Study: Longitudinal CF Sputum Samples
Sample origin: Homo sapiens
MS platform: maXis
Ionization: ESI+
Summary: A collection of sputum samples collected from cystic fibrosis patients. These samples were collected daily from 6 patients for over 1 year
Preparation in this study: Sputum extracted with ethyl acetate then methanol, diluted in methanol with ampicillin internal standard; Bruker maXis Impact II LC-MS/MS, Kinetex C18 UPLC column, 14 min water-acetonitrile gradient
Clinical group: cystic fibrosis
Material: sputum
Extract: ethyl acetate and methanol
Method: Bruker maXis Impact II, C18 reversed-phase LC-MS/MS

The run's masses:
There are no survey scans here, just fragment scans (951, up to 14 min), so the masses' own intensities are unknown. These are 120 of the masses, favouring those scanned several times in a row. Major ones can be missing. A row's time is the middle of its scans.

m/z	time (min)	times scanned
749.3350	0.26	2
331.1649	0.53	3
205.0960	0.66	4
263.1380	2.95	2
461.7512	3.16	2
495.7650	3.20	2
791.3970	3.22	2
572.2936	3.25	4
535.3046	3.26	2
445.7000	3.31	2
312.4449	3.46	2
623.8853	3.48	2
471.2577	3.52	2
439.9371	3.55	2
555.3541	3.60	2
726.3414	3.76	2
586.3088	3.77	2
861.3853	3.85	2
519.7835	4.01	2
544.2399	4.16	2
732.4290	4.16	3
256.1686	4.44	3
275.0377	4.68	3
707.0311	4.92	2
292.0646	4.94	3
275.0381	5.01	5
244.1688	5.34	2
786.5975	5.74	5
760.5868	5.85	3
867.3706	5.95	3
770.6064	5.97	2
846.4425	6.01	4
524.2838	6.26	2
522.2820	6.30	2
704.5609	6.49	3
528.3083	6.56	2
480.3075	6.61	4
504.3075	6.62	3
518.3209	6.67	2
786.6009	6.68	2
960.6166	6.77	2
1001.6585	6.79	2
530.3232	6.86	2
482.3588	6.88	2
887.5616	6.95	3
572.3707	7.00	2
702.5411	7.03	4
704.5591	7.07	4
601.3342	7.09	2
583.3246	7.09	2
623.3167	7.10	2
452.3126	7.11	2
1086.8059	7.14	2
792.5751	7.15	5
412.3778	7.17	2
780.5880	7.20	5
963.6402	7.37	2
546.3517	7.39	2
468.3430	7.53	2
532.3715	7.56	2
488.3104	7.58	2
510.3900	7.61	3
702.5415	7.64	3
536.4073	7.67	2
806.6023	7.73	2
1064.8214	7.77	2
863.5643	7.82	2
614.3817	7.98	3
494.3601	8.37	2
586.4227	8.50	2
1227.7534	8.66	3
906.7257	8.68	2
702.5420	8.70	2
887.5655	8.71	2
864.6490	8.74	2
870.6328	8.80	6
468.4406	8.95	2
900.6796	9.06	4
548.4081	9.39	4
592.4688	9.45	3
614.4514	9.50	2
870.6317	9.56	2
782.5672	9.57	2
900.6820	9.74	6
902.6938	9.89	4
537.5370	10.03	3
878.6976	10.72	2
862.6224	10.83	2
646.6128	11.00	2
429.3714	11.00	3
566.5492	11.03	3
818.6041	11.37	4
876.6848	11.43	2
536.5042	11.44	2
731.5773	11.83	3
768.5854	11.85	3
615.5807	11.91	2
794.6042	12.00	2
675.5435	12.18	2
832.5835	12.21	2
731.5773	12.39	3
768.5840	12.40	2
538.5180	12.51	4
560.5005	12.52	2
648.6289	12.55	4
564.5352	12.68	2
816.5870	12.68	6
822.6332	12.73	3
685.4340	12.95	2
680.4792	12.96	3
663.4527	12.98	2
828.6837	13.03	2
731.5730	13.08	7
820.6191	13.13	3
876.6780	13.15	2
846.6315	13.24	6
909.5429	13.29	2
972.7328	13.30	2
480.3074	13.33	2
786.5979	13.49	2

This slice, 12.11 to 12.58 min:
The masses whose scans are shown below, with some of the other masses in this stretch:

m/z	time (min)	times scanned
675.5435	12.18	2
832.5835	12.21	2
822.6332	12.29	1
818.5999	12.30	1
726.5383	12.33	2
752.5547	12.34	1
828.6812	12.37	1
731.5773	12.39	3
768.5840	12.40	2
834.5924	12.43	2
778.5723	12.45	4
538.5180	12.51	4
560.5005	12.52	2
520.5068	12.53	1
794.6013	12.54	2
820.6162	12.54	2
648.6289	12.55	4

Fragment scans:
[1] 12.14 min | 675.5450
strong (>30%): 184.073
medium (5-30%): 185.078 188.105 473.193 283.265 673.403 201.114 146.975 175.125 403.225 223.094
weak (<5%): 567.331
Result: Probably SM 32:1;O2, C37H75N2O6P, as [M+H]+. (p = 0.76).
Fragment ions:
  188.105 = C12H14NO+

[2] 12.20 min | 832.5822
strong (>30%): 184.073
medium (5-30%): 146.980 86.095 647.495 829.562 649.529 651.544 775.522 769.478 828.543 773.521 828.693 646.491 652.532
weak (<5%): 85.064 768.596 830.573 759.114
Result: Probably PC 40:7, C48H82NO8P, as [M+H]+. (p = 0.74).
Fragment ions:
  85.064 = C5H9O+
  86.095 = C5H12N+
  646.491 = C39H69NO4P+
  775.522 = C45H76O8P+

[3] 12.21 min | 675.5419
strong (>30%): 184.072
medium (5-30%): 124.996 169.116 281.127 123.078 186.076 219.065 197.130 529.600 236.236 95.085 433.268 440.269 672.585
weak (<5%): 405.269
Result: Level 3: SM 32:1;O2 | C37H75N2O6P | [M+H]+. Sum composition; the individual chains are not resolved.
Fragment ions:
  95.085 = C7H11+
  123.078 = C8H11O+
  124.996 = C4HN2O3+
  236.236 = C16H30N+
  433.268 = C22H42O6P+

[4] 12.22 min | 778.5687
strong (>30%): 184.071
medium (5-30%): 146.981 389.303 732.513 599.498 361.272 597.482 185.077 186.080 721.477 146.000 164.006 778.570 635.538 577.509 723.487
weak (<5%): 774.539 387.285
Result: Best ion formula, uncertain: C45H81NO7P+. (p = 0.74).
Fragment ions:
  146.000 = C4H5NO3P+
  361.272 = C23H37O3+
  387.285 = C25H39O3+
  389.303 = C25H41O3+
  599.498 = C39H67O4+
  635.538 = C43H71O3+
  778.570 = C45H81NO7P+ precursor

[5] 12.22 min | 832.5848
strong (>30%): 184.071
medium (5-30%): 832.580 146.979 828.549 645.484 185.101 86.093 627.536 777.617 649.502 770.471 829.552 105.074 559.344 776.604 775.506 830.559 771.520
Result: Ion C48H83NO8P+, likely [M+H]+ of C48H82NO8P; structure open. (p = 0.92). Likely class: Glycerophospholipids.
Fragment ions:
  771.520 = C46H76O7P+
  832.580 = C48H83NO8P+ precursor

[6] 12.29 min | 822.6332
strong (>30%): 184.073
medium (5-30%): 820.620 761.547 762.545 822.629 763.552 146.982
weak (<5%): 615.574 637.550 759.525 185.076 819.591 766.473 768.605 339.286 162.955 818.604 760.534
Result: Probably PC O-40:5, C48H88NO7P, as [M+H]+. This scan alone may not settle the call. (p = 0.88).
Fragment ions:
  146.982 = C4H4O4P+
  763.552 = C45H80O7P+
  822.629 = C48H89NO7P+ precursor

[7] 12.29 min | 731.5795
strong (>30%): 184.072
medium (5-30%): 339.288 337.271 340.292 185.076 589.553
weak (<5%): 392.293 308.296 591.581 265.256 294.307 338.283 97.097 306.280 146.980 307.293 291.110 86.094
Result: Best ion formula, uncertain: C41H81NO7P+. The selected precursor is its M+1 isotope peak. (p = 0.72)

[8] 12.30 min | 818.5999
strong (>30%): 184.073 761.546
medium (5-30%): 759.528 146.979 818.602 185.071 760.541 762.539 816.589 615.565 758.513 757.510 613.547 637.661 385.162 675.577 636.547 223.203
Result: Ion C48H85NO7P+, likely [M+H]+ of C48H84NO7P; structure open. (p = 0.74).
Fragment ions:
  223.203 = C15H27O+
  613.547 = C41H73O3+
  615.565 = C41H75O3+
  637.661 = C46H85+
  675.577 = C43H80O3P+
  758.513 = C45H75O7P+•
  759.528 = C45H76O7P+
  761.546 = C45H78O7P+
  762.539 = C44H77NO7P+
  818.602 = C48H85NO7P+ precursor

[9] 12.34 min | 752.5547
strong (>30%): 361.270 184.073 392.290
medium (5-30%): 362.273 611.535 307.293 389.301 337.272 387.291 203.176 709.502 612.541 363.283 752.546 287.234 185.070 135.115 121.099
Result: Ion formula C43H79NO7P+; adduct and structure open. (p = 0.99). Likely class: Glycerophospholipids.
Fragment ions:
  135.115 = C10H15+
  287.234 = C20H31O+
  337.272 = C21H37O3+
  361.270 = C23H37O3+
  363.283 = C23H39O3+
  387.291 = C28H37N+•
  389.301 = C25H41O3+
  611.535 = C41H71O3+
  612.541 = C37H75NO3P+
  709.502 = C40H72NO7P+•
  752.546 = C43H79NO7P+ precursor

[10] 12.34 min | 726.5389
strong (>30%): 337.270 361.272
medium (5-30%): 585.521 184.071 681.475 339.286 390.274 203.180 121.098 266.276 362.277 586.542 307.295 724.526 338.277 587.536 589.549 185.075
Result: Ion formula C41H77NO7P+; adduct and structure open. (p = 0.96). Likely class: Glycerophospholipids.
Fragment ions:
  307.295 = C21H39O+
  337.270 = C21H37O3+
  339.286 = C21H39O3+
  361.272 = C23H37O3+
  585.521 = C39H69O3+
  587.536 = C39H71O3+
  589.549 = C39H73O3+
  681.475 = C39H70O7P+

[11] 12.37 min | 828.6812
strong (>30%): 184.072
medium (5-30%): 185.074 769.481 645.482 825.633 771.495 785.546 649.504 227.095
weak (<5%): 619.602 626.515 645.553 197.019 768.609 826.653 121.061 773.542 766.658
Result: Level 3: PC O-40:2 | C48H94NO7P | [M+H]+.
Fragment ions:
  197.019 = C5H10O6P+
  645.482 = C36H70O7P+
  645.553 = C38H78O5P+

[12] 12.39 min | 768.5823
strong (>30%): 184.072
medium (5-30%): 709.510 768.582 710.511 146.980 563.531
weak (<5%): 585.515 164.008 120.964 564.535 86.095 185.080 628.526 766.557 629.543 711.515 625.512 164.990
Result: Best ion formula, uncertain: C44H83NO7P+. This scan alone may not settle the call. (p = 0.77).
Fragment ions:
  164.008 = C4H7NO4P+
  563.531 = C37H71O3+
  585.515 = C39H69O3+
  709.510 = C41H74O7P+
  768.582 = C44H83NO7P+ precursor

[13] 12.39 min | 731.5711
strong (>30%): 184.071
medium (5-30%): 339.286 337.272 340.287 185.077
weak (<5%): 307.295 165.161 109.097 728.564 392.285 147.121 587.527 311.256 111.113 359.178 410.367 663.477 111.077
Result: Best ion formula, uncertain: C41H81NO7P+. The selected precursor is its M+1 isotope peak. (p = 0.64)

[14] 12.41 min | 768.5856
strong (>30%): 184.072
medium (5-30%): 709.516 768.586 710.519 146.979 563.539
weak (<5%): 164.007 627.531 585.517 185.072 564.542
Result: Best ion formula, uncertain: C44H83NO7P+. (p = 0.81) Likely class: Glycerophospholipids. This scan alone may not settle the call.

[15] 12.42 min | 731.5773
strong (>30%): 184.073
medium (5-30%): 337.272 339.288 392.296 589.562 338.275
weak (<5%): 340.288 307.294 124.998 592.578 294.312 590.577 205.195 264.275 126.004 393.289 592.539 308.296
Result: Best ion formula, uncertain: C41H81NO7P+. The selected precursor is its M+1 isotope peak. (p = 0.83)

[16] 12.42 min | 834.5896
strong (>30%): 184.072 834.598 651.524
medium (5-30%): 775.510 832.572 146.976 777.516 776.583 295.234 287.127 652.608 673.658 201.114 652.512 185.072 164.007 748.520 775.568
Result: Tentatively the lipid PC 40:7 (C48H82NO8P, [M+H]+). The selected precursor is its M+2 isotope peak. (p = 0.64)

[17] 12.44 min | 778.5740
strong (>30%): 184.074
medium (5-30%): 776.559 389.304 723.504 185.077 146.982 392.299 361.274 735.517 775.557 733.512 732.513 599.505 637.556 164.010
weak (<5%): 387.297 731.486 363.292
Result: Best ion formula, uncertain: C45H81NO7P+. (p = 0.84). Likely class: Glycerophospholipids.
Fragment ions:
  146.982 = C4H4O4P+
  387.297 = C22H44O3P+
  733.512 = C43H74O7P+

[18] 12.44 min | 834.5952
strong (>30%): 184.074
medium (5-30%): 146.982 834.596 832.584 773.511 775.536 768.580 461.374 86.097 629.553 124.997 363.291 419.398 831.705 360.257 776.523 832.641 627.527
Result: Ion C48H85NO8P+, likely [M+H]+ of C48H84NO8P; structure open. (p = 0.74). Likely class: Glycerophospholipids.
Fragment ions:
  86.097 = C5H12N+
  146.982 = C4H4O4P+
  627.527 = C41H71O4+
  768.580 = C44H83NO7P+
  834.596 = C48H85NO8P+ precursor

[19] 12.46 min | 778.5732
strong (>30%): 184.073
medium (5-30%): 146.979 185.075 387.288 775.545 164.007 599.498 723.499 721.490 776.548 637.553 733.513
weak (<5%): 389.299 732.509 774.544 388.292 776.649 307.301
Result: Best ion formula, uncertain: C45H81NO7P+. (p = 0.74). Likely class: Glycerophospholipids.
Fragment ions:
  389.299 = C25H41O3+
  599.498 = C39H67O4+
  637.553 = C43H73O3+
  733.513 = C43H74O7P+

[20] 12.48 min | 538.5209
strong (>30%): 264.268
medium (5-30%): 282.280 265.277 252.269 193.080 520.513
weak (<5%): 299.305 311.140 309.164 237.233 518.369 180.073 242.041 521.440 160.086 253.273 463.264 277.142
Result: Probably Cer 34:1;O2, C34H67NO3, as [M+H]+. This scan alone may not settle the call. (p = 0.73).
Fragment ions:
  264.268 = C18H34N+

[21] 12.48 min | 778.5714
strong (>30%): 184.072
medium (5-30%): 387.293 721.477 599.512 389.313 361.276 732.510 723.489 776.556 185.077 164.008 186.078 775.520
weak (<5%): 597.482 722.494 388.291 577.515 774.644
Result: Ion C45H81NO7P+, likely [M+H]+ of C45H80NO7P; structure open. (p = 0.88). Likely class: Glycerophospholipids.
Fragment ions:
  164.008 = C4H7NO4P+
  388.291 = C21H43NO3P+
  389.313 = C22H46O3P+
  577.515 = C37H69O4+

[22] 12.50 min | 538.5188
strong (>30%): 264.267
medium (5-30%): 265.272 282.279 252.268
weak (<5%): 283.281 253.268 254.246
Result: The fragments point to ceramide: Cer 18:1;O2/16:0, C34H67NO3, [M+H]+. Double-bond positions are not determined.
Fragment ions:
  252.268 = C17H34N+
  264.267 = C18H34N+

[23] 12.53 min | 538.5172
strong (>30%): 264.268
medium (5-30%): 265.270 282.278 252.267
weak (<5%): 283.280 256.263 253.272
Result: Fragments are those of a ceramide. Mass fits Cer 18:1;O2/16:0, C34H67NO3, as [M+H]+.
Fragment ions:
  252.267 = C17H34N+
  264.268 = C18H34N+
  282.278 = C18H36NO+

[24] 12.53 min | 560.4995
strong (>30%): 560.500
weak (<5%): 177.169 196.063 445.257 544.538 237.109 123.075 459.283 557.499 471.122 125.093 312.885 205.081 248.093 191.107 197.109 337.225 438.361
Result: Elutes with scan 20, and together they fit one molecule, C34H67NO3, as [M+H]+ there and [M+Na]+ here. So this ion is probably C34H67NNaO3+.

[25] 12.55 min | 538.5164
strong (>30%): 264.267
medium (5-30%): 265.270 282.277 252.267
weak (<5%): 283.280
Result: The fragments point to ceramide: Cer 18:1;O2/16:0, C34H67NO3, [M+H]+.
Fragment ions:
  252.267 = C17H34N+
  264.267 = C18H34N+
  282.277 = C18H36NO+

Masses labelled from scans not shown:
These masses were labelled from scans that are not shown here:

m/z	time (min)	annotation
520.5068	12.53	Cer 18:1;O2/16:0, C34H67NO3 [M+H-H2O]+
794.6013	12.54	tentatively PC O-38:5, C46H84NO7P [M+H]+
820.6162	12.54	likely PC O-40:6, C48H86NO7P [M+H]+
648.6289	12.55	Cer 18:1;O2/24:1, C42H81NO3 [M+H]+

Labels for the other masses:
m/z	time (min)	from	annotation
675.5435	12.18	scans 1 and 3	likely SM 32:1;O2, C37H75N2O6P [M+H]+
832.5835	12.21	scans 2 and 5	likely PC 40:7, C48H82NO8P [M+H]+
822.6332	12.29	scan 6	likely PC O-40:5, C48H88NO7P [M+H]+
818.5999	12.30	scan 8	probably C48H84NO7P [M+H]+
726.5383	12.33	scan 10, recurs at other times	C41H77NO7P+ (perhaps background, or a peak's tail)
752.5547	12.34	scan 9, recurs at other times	C43H79NO7P+ (perhaps background, or a peak's tail)
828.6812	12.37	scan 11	PC O-40:2, C48H94NO7P [M+H]+
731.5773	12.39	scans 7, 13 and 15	perhaps an isotope peak of C41H81NO7P+
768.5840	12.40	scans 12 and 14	tentatively C44H83NO7P+
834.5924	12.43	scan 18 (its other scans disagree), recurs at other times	probably C48H84NO8P [M+H]+ (perhaps background, or a peak's tail)
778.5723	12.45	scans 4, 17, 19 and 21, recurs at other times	probably C45H80NO7P [M+H]+ (perhaps background, or a peak's tail)
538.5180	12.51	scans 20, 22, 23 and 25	likely Cer 34:1;O2, C34H67NO3 [M+H]+
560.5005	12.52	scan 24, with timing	probably [M+Na]+ of the molecule that gives 538.5180 (likely Cer 34:1;O2)

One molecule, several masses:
- At 12.51 min, 2 masses probably come from one molecule, likely Cer 34:1;O2 (C34H67NO3): 538.5180 [M+H]+ and 560.5005 [M+Na]+.